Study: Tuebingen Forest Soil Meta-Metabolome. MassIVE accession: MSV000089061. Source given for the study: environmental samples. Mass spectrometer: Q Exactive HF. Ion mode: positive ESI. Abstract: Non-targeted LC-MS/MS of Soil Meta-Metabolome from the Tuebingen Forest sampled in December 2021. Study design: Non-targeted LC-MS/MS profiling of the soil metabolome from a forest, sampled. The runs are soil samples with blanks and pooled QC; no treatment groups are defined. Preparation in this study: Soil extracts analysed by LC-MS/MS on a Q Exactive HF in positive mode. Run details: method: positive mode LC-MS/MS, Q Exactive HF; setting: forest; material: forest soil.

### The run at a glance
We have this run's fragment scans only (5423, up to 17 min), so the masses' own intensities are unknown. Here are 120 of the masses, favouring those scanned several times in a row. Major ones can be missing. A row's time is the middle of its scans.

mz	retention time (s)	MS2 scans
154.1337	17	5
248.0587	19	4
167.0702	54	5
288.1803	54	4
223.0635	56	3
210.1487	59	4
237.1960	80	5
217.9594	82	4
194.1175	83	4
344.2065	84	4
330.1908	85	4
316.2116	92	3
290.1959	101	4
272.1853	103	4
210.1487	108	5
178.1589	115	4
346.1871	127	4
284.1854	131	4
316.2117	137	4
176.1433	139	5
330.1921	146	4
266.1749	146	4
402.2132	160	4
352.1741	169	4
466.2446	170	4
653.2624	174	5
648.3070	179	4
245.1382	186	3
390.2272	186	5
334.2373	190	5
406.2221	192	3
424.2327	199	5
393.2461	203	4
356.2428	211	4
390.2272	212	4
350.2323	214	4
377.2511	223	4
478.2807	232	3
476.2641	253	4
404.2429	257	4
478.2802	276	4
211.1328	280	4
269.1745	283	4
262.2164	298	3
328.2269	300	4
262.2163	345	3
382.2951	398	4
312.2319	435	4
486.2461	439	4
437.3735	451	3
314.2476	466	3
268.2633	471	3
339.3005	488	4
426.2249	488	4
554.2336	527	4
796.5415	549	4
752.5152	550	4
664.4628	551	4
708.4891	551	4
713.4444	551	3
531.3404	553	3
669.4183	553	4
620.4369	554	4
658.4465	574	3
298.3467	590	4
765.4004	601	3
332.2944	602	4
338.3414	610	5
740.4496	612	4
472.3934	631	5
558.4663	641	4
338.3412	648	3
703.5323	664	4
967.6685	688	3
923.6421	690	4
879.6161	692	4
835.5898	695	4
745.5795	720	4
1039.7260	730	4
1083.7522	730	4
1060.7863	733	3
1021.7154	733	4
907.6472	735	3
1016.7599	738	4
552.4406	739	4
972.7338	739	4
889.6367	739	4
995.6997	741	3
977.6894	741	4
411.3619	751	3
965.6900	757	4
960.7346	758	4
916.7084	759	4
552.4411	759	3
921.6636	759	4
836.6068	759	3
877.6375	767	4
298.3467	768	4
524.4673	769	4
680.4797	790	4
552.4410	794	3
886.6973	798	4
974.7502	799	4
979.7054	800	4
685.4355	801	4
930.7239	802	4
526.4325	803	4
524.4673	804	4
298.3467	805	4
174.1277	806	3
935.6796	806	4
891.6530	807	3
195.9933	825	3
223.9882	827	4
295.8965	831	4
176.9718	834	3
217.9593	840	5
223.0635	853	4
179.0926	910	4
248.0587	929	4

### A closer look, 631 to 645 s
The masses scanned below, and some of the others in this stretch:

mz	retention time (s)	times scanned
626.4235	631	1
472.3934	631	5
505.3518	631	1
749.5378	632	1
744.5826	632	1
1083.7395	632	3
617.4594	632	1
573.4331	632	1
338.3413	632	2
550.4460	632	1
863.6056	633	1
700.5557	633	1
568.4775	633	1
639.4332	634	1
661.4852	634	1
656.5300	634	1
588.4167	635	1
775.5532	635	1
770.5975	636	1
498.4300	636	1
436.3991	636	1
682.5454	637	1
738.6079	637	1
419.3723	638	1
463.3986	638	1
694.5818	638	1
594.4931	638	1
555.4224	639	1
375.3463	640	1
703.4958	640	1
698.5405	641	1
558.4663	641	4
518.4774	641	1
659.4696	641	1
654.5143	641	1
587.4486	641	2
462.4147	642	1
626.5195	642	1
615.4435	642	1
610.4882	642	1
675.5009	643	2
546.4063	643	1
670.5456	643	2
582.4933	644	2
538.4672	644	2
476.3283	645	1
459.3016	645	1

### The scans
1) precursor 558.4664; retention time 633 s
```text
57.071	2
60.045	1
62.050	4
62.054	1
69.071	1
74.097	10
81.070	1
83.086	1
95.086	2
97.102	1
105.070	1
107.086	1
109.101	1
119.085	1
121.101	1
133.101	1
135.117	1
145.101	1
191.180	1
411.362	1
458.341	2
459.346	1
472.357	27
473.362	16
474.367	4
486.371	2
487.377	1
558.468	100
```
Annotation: Small ions: 95.086 C7H11+, 81.070 C6H9+, 74.097 C4H12N+.

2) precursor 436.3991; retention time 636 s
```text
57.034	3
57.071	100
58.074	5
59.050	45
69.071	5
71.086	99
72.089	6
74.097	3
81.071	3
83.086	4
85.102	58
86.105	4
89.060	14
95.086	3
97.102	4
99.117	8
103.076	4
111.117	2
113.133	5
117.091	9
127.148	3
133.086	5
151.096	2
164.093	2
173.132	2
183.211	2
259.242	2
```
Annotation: Tentatively CCCCCCCCCCCCOCC(C)OCC(C)OCC(C)OCC(C)O or a related isomer (C24H50O5, [M+NH4]+). Class: Organooxygen compounds.
Peaks: 117.091: C6H13O2+ | 113.133: C8H17+ | 99.117: C7H15+ | 85.102: C6H13+ | 71.086: C5H11+ | 69.071: C5H9+ | 59.050: C3H7O+ | 57.071: C4H9+

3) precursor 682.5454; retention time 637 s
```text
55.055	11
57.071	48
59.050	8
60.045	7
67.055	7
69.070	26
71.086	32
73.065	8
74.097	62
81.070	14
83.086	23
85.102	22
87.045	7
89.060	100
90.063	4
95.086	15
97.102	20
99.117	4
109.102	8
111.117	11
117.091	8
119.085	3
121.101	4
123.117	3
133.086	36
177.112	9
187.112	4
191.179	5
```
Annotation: Composition C36H76NO10+; not identified further. This ion alone may not settle the call.
Peaks: 191.179: C14H23+ | 187.112: C13H15O+ | 117.091: C6H13O2+ | 111.117: C8H15+ | 109.102: C8H13+ | 97.102: C7H13+ | 95.086: C7H11+ | 87.045: C4H7O2+ | 85.102: C6H13+ | 83.086: C6H11+ | 81.070: C6H9+ | 74.097: C4H12N+ | 73.065: C4H9O+ | 71.086: C5H11+ | 69.070: C5H9+ | 67.055: C5H7+ | 60.045: C2H6NO+ | 59.050: C3H7O+ | 57.071: C4H9+ | 55.055: C4H7+

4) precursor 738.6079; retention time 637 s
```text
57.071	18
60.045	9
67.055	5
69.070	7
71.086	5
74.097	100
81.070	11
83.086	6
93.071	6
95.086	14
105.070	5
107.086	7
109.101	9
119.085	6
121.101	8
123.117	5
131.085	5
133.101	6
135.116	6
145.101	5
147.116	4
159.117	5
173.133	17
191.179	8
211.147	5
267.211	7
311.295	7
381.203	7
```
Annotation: Formula candidates: C40H84NO10+ 0.52. Under C40H84NO10+: fragment formulas: 311.295 C20H39O2+, 267.211 C20H27+, 191.179 C14H23+, 119.085 C9H11+, 109.101 C8H13+, 107.086 C8H11+, 105.070 C8H9+, 95.086 C7H11+, 93.071 C7H9+, 83.086 C6H11+, 81.070 C6H9+, 74.097 C4H12N+, 71.086 C5H11+, 69.070 C5H9+, 67.055 C5H7+, 60.045 C2H6NO+, 57.071 C4H9+.

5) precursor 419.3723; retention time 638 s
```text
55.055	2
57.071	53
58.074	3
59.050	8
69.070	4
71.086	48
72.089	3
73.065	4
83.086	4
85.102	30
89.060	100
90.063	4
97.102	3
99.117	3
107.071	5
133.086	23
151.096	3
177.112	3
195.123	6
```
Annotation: Elutes with scan 2, and together they fit one molecule, C24H50O5, as [M+NH4]+ there and [M+H]+ here. So this ion is probably C24H51O5+.
Chance of each structure for C24H50O5 [M+H]+: 2-[2-[2-(2-hexadecoxyethoxy)ethoxy]ethoxy]ethanol, CCCCCCCCCCCCCCCCOCCOCCOCCOCCO 0.49 | other 0.51
Peaks: 195.123: C8H19O5+ | 107.071: C4H11O3+ | 85.102: C6H13+ | 73.065: C4H9O+ | 71.086: C5H11+ | 69.070: C5H9+ | 59.050: C3H7O+ | 57.071: C4H9+

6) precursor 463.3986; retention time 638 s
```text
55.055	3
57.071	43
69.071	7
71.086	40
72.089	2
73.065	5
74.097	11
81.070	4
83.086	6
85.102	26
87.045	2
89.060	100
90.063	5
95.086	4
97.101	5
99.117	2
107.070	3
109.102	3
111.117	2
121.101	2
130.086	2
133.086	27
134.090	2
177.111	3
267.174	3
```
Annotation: Tentatively CCCCCCCCCCCCOCCOCCOCCOCCOCCOCCCC or a related isomer (C26H54O6, [M+H]+). Class: Organooxygen compounds.
Peaks: 97.101: C7H13+ | 85.102: C6H13+ | 83.086: C6H11+ | 73.065: C4H9O+ | 71.086: C5H11+ | 69.071: C5H9+ | 57.071: C4H9+

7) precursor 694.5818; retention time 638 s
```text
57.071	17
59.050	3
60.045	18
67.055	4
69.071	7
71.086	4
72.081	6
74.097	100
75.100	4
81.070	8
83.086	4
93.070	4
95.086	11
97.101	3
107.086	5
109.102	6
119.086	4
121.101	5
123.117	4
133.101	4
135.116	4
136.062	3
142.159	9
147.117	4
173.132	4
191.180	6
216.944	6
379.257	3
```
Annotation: Formula candidates: C38H80NO9+ 0.53. Under C38H80NO9+: assigned ions: 191.180 C14H23+, 119.086 C9H11+, 109.102 C8H13+, 107.086 C8H11+, 95.086 C7H11+, 93.070 C7H9+, 81.070 C6H9+, 69.071 C5H9+, 57.071 C4H9+.

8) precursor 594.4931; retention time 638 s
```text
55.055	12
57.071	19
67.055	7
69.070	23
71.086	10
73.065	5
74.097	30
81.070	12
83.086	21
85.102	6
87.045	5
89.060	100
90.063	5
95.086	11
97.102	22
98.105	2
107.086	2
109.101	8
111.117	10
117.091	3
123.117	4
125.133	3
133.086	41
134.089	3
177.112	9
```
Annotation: Composition C32H68NO8+; not identified further. Class: Organooxygen compounds.
Peaks: 111.117: C8H15+ | 109.101: C8H13+ | 97.102: C7H13+ | 95.086: C7H11+ | 87.045: C4H7O2+ | 85.102: C6H13+ | 83.086: C6H11+ | 81.070: C6H9+ | 73.065: C4H9O+ | 71.086: C5H11+ | 69.070: C5H9+ | 67.055: C5H7+ | 57.071: C4H9+ | 55.055: C4H7+

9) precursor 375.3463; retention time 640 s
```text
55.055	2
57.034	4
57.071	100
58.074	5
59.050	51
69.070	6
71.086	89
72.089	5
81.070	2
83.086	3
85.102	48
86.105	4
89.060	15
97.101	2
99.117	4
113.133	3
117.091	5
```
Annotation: C22H47O4+; most likely C22H46O4 as [M+H]+. No structure assigned.
Chance of each structure for C22H46O4 [M+H]+: 2-[2-[2-(11-methyldodecoxy)propoxy]propoxy]propan-1-ol, CC(C)CCCCCCCCCCOC(C)COC(C)COC(C)CO 0.09 | CCCCCCCCCCCCCOCC(C)OCC(C)OCC(C)O (in silico) 0.07 | other 0.84
Peaks: 117.091: C6H13O2+ | 99.117: C7H15+ | 85.102: C6H13+ | 71.086: C5H11+ | 69.070: C5H9+ | 59.050: C3H7O+ | 57.071: C4H9+

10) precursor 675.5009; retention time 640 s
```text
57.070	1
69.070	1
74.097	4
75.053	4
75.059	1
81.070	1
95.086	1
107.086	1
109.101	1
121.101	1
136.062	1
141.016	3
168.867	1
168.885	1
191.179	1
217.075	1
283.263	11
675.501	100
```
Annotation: C35H72NaO10+; most likely C35H72O10 as [M+Na]+. No structure assigned. Class: Organooxygen compounds. This ion alone may not settle the call.
Peaks: 675.501: C35H72NaO10+ precursor | 283.263: C18H35O2+ | 191.179: C14H23+ | 109.101: C8H13+ | 107.086: C8H11+ | 95.086: C7H11+ | 81.070: C6H9+ | 69.070: C5H9+ | 57.070: C4H9+

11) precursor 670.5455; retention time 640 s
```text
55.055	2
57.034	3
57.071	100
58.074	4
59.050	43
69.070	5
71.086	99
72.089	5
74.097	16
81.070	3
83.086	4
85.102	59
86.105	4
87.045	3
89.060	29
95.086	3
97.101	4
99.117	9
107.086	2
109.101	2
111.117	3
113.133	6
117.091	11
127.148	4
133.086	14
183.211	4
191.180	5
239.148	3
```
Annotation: Elutes with scan 10, and together they fit one molecule, C35H72O10, as [M+Na]+ there and [M+NH4]+ here. So this ion is probably C35H76NO10+.
Chance of each structure for C35H72O10 [M+NH4]+: CCCCCCCCCCCCOCC(C)OCC(C)OCC(C)OCC(C)OCC(C)OCCOCCOCCOCCO 0.49 | other 0.51
Peaks: 191.180: C14H23+ | 127.148: C9H19+ | 117.091: C6H13O2+ | 113.133: C8H17+ | 99.117: C7H15+ | 97.101: C7H13+ | 85.102: C6H13+ | 71.086: C5H11+ | 69.070: C5H9+ | 59.050: C3H7O+ | 57.071: C4H9+

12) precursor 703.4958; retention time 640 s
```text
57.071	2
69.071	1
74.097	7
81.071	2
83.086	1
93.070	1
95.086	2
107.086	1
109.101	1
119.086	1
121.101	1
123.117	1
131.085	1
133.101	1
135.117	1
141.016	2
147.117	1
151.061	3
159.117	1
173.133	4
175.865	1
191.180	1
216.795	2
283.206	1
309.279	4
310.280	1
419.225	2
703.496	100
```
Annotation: C36H72NaO11+; most likely C36H72O11 as [M+Na]+. No structure assigned. This ion alone may not settle the call.
Peaks: 703.496: C36H72NaO11+ precursor | 419.225: C18H36NaO9+ | 309.279: C20H37O2+ | 283.206: C20H27O+ | 191.180: C14H23+ | 141.016: C4H6NaO4+ | 119.086: C9H11+ | 109.101: C8H13+ | 107.086: C8H11+ | 95.086: C7H11+ | 93.070: C7H9+ | 83.086: C6H11+ | 81.071: C6H9+ | 69.071: C5H9+ | 57.071: C4H9+

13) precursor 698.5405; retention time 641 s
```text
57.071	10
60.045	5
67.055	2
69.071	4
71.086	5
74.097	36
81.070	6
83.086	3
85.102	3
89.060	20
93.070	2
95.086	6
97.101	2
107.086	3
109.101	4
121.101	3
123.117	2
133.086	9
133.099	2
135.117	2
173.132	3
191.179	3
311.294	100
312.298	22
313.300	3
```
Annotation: Appears at about the same time as scan 12, and the two masses fit one molecule, C36H72O11, as [M+Na]+ there and [M+NH4]+ here. So this ion is probably C36H76NO11+.
Peaks: 311.294: C20H39O2+ | 109.101: C8H13+ | 95.086: C7H11+ | 89.060: C4H9O2+ | 81.070: C6H9+ | 71.086: C5H11+ | 57.071: C4H9+

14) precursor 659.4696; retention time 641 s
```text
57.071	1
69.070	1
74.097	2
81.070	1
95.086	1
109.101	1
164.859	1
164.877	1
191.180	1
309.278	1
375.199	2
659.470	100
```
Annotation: Tentatively CCCCCCCCCCCCCCCCCC(=O)OCCOCCOCCOCCOCCOCCOCCOCCO or a related isomer (C34H68O10, [M+Na]+). This ion alone may not settle the call.
Peaks: 659.470: C34H68NaO10+ precursor | 375.199: C16H32NaO8+ | 309.278: C20H37O2+ | 191.180: C14H23+ | 109.101: C8H13+ | 95.086: C7H11+ | 81.070: C6H9+ | 69.070: C5H9+ | 57.071: C4H9+

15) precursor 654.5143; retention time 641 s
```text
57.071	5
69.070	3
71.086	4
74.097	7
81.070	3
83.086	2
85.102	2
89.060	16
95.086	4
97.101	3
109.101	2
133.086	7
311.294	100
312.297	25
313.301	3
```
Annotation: Comes out with scan 14, and together they fit one molecule, C34H68O10, as [M+Na]+ there and [M+NH4]+ here. Likely CCCCCCCCCCCCCCCCCC(=O)OCCOCCOCCOCCOCCOCCOCCOCCO or a close isomer (C34H68O10, [M+NH4]+).
Peaks: 311.294: C20H39O2+ | 57.071: C4H9+

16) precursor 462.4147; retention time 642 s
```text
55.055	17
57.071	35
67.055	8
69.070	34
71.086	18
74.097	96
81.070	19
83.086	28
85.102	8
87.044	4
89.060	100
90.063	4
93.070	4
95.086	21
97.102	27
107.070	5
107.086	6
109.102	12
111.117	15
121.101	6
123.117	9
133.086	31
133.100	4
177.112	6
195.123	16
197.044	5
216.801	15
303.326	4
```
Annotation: Composition C26H56NO5+; not identified further. Class: Organooxygen compounds.
Peaks: 195.123: C8H19O5+ | 111.117: C8H15+ | 109.102: C8H13+ | 107.086: C8H11+ | 107.070: C4H11O3+ | 97.102: C7H13+ | 95.086: C7H11+ | 93.070: C7H9+ | 87.044: C4H7O2+ | 85.102: C6H13+ | 83.086: C6H11+ | 81.070: C6H9+ | 71.086: C5H11+ | 69.070: C5H9+ | 67.055: C5H7+ | 57.071: C4H9+ | 55.055: C4H7+

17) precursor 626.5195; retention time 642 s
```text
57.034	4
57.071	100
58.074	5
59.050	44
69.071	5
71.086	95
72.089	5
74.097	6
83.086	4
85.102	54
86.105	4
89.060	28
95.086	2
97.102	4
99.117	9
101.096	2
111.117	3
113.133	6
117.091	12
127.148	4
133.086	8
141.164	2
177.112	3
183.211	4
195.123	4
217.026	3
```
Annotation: Tentatively CCCCCCCCCCCCCCOCC(C)OCC(C)OCC(C)OCCOCCOCCOCCOCCO or a related isomer (C33H68O9, [M+NH4]+). Class: Organooxygen compounds.
Peaks: 127.148: C9H19+ | 117.091: C6H13O2+ | 113.133: C8H17+ | 99.117: C7H15+ | 85.102: C6H13+ | 71.086: C5H11+ | 69.071: C5H9+ | 59.050: C3H7O+ | 57.071: C4H9+

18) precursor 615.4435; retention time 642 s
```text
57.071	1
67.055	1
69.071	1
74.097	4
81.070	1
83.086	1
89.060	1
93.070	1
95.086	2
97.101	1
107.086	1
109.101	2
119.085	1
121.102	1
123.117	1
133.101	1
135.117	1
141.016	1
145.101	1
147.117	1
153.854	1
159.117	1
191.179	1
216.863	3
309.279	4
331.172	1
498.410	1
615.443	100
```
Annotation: Tentative composition C32H64NaO9+. This ion alone may not settle the call.
Peaks: 615.443: C32H64NaO9+ precursor | 309.279: C20H37O2+ | 191.179: C14H23+ | 141.016: C4H6NaO4+ | 119.085: C9H11+ | 109.101: C8H13+ | 107.086: C8H11+ | 97.101: C7H13+ | 95.086: C7H11+ | 93.070: C7H9+ | 83.086: C6H11+ | 81.070: C6H9+ | 69.071: C5H9+ | 67.055: C5H7+ | 57.071: C4H9+

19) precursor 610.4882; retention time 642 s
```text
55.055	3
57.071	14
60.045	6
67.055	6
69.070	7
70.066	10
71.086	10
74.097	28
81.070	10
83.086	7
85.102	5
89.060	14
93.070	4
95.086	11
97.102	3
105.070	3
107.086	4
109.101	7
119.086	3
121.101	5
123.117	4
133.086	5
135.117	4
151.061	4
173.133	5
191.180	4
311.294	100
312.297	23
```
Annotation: Composition C32H68NO9+; not identified further. A better scan would help confirm this.
Peaks: 311.294: C20H39O2+ | 191.180: C14H23+ | 109.101: C8H13+ | 95.086: C7H11+ | 85.102: C6H13+ | 83.086: C6H11+ | 81.070: C6H9+ | 71.086: C5H11+ | 69.070: C5H9+ | 67.055: C5H7+ | 57.071: C4H9+

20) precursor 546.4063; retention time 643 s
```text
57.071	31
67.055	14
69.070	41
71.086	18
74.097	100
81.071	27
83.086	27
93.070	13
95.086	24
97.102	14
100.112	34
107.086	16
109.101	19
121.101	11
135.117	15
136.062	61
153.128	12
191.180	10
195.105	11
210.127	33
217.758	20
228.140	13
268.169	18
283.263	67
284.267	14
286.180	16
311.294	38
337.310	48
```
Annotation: Small ions: 153.128 C10H17O+, 109.101 C8H13+, 107.086 C8H11+, 100.112 C6H14N+, 97.102 C7H13+, 95.086 C7H11+, 93.070 C7H9+, 83.086 C6H11+, 74.097 C4H12N+.

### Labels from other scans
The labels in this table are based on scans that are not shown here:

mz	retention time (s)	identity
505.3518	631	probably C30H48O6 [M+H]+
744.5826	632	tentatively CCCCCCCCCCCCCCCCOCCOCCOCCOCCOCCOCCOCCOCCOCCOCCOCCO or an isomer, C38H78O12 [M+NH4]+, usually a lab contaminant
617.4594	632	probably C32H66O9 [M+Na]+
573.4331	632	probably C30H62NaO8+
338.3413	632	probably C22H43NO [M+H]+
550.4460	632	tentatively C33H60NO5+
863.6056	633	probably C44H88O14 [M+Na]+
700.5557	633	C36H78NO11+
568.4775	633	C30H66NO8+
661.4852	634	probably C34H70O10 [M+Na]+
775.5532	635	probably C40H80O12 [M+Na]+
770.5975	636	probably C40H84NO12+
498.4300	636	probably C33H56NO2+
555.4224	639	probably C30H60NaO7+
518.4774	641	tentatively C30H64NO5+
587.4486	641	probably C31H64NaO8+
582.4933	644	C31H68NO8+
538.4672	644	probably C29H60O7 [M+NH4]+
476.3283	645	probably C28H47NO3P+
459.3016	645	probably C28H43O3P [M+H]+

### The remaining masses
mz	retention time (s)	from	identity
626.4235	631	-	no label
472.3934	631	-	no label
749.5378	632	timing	probably [M+Na]+ of the molecule that gives 744.5826 (C38H78O12), usually a lab contaminant
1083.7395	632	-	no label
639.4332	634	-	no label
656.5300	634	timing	probably [M+NH4]+ of the molecule that gives 661.4852 (C34H70O10)
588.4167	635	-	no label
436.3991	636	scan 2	tentatively CCCCCCCCCCCCOCC(C)OCC(C)OCC(C)OCC(C)O or an isomer, C24H50O5 [M+NH4]+, usually a lab contaminant
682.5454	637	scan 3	probably C36H76NO10+
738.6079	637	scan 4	no label
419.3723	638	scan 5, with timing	probably [M+H]+ of the molecule that gives 436.3991 (tentatively CCCCCCCCCCCCOCC(C)OCC(C)OCC(C)OCC(C)O or an isomer), usually a lab contaminant
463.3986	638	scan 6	tentatively CCCCCCCCCCCCOCCOCCOCCOCCOCCOCCCC or an isomer, C26H54O6 [M+H]+, usually a lab contaminant
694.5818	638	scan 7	no label
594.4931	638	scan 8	C32H68NO8+
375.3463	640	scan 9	probably C22H46O4 [M+H]+
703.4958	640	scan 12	probably C36H72O11 [M+Na]+
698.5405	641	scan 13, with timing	probably [M+NH4]+ of the molecule that gives 703.4958 (C36H72O11)
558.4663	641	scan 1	no label
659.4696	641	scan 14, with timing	probably [M+Na]+ of the molecule that gives 654.5143 (C34H68O10), usually a lab contaminant
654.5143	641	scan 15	likely CCCCCCCCCCCCCCCCCC(=O)OCCOCCOCCOCCOCCOCCOCCOCCO or an isomer, C34H68O10 [M+NH4]+, usually a lab contaminant
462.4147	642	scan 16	C26H56NO5+
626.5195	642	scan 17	tentatively CCCCCCCCCCCCCCOCC(C)OCC(C)OCC(C)OCCOCCOCCOCCOCCO or an isomer, C33H68O9 [M+NH4]+, usually a lab contaminant
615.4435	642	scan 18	tentatively C32H64NaO9+
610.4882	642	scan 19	probably C32H68NO9+
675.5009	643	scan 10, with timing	probably [M+Na]+ of the molecule that gives 670.5456 (C35H72O10)
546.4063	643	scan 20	no label
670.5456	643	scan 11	probably C35H72O10 [M+NH4]+

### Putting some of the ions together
- At 632 s, 2 masses probably come from one molecule, tentatively CCCCCCCCCCCCCCCCOCCOCCOCCOCCOCCOCCOCCOCCOCCOCCOCCO or an isomer (C38H78O12), usually a lab contaminant: 744.5826 [M+NH4]+ and 749.5378 [M+Na]+.
- At 634 s, 2 masses probably come from one molecule, C34H70O10: 661.4852 [M+Na]+ and 656.5300 [M+NH4]+.
- At 636 s, 2 masses probably come from one molecule, tentatively CCCCCCCCCCCCOCC(C)OCC(C)OCC(C)OCC(C)O or an isomer (C24H50O5), usually a lab contaminant: 436.3991 [M+NH4]+ and 419.3723 [M+H]+.
- At 640 s, 2 masses probably come from one molecule, C36H72O11: 703.4958 [M+Na]+ and 698.5405 [M+NH4]+.
- At 641 s, 2 masses probably come from one molecule, likely CCCCCCCCCCCCCCCCCC(=O)OCCOCCOCCOCCOCCOCCOCCOCCO or an isomer (C34H68O10), usually a lab contaminant: 654.5143 [M+NH4]+ and 659.4696 [M+Na]+.
- At 643 s, 2 masses probably come from one molecule, C35H72O10: 670.5456 [M+NH4]+ and 675.5009 [M+Na]+.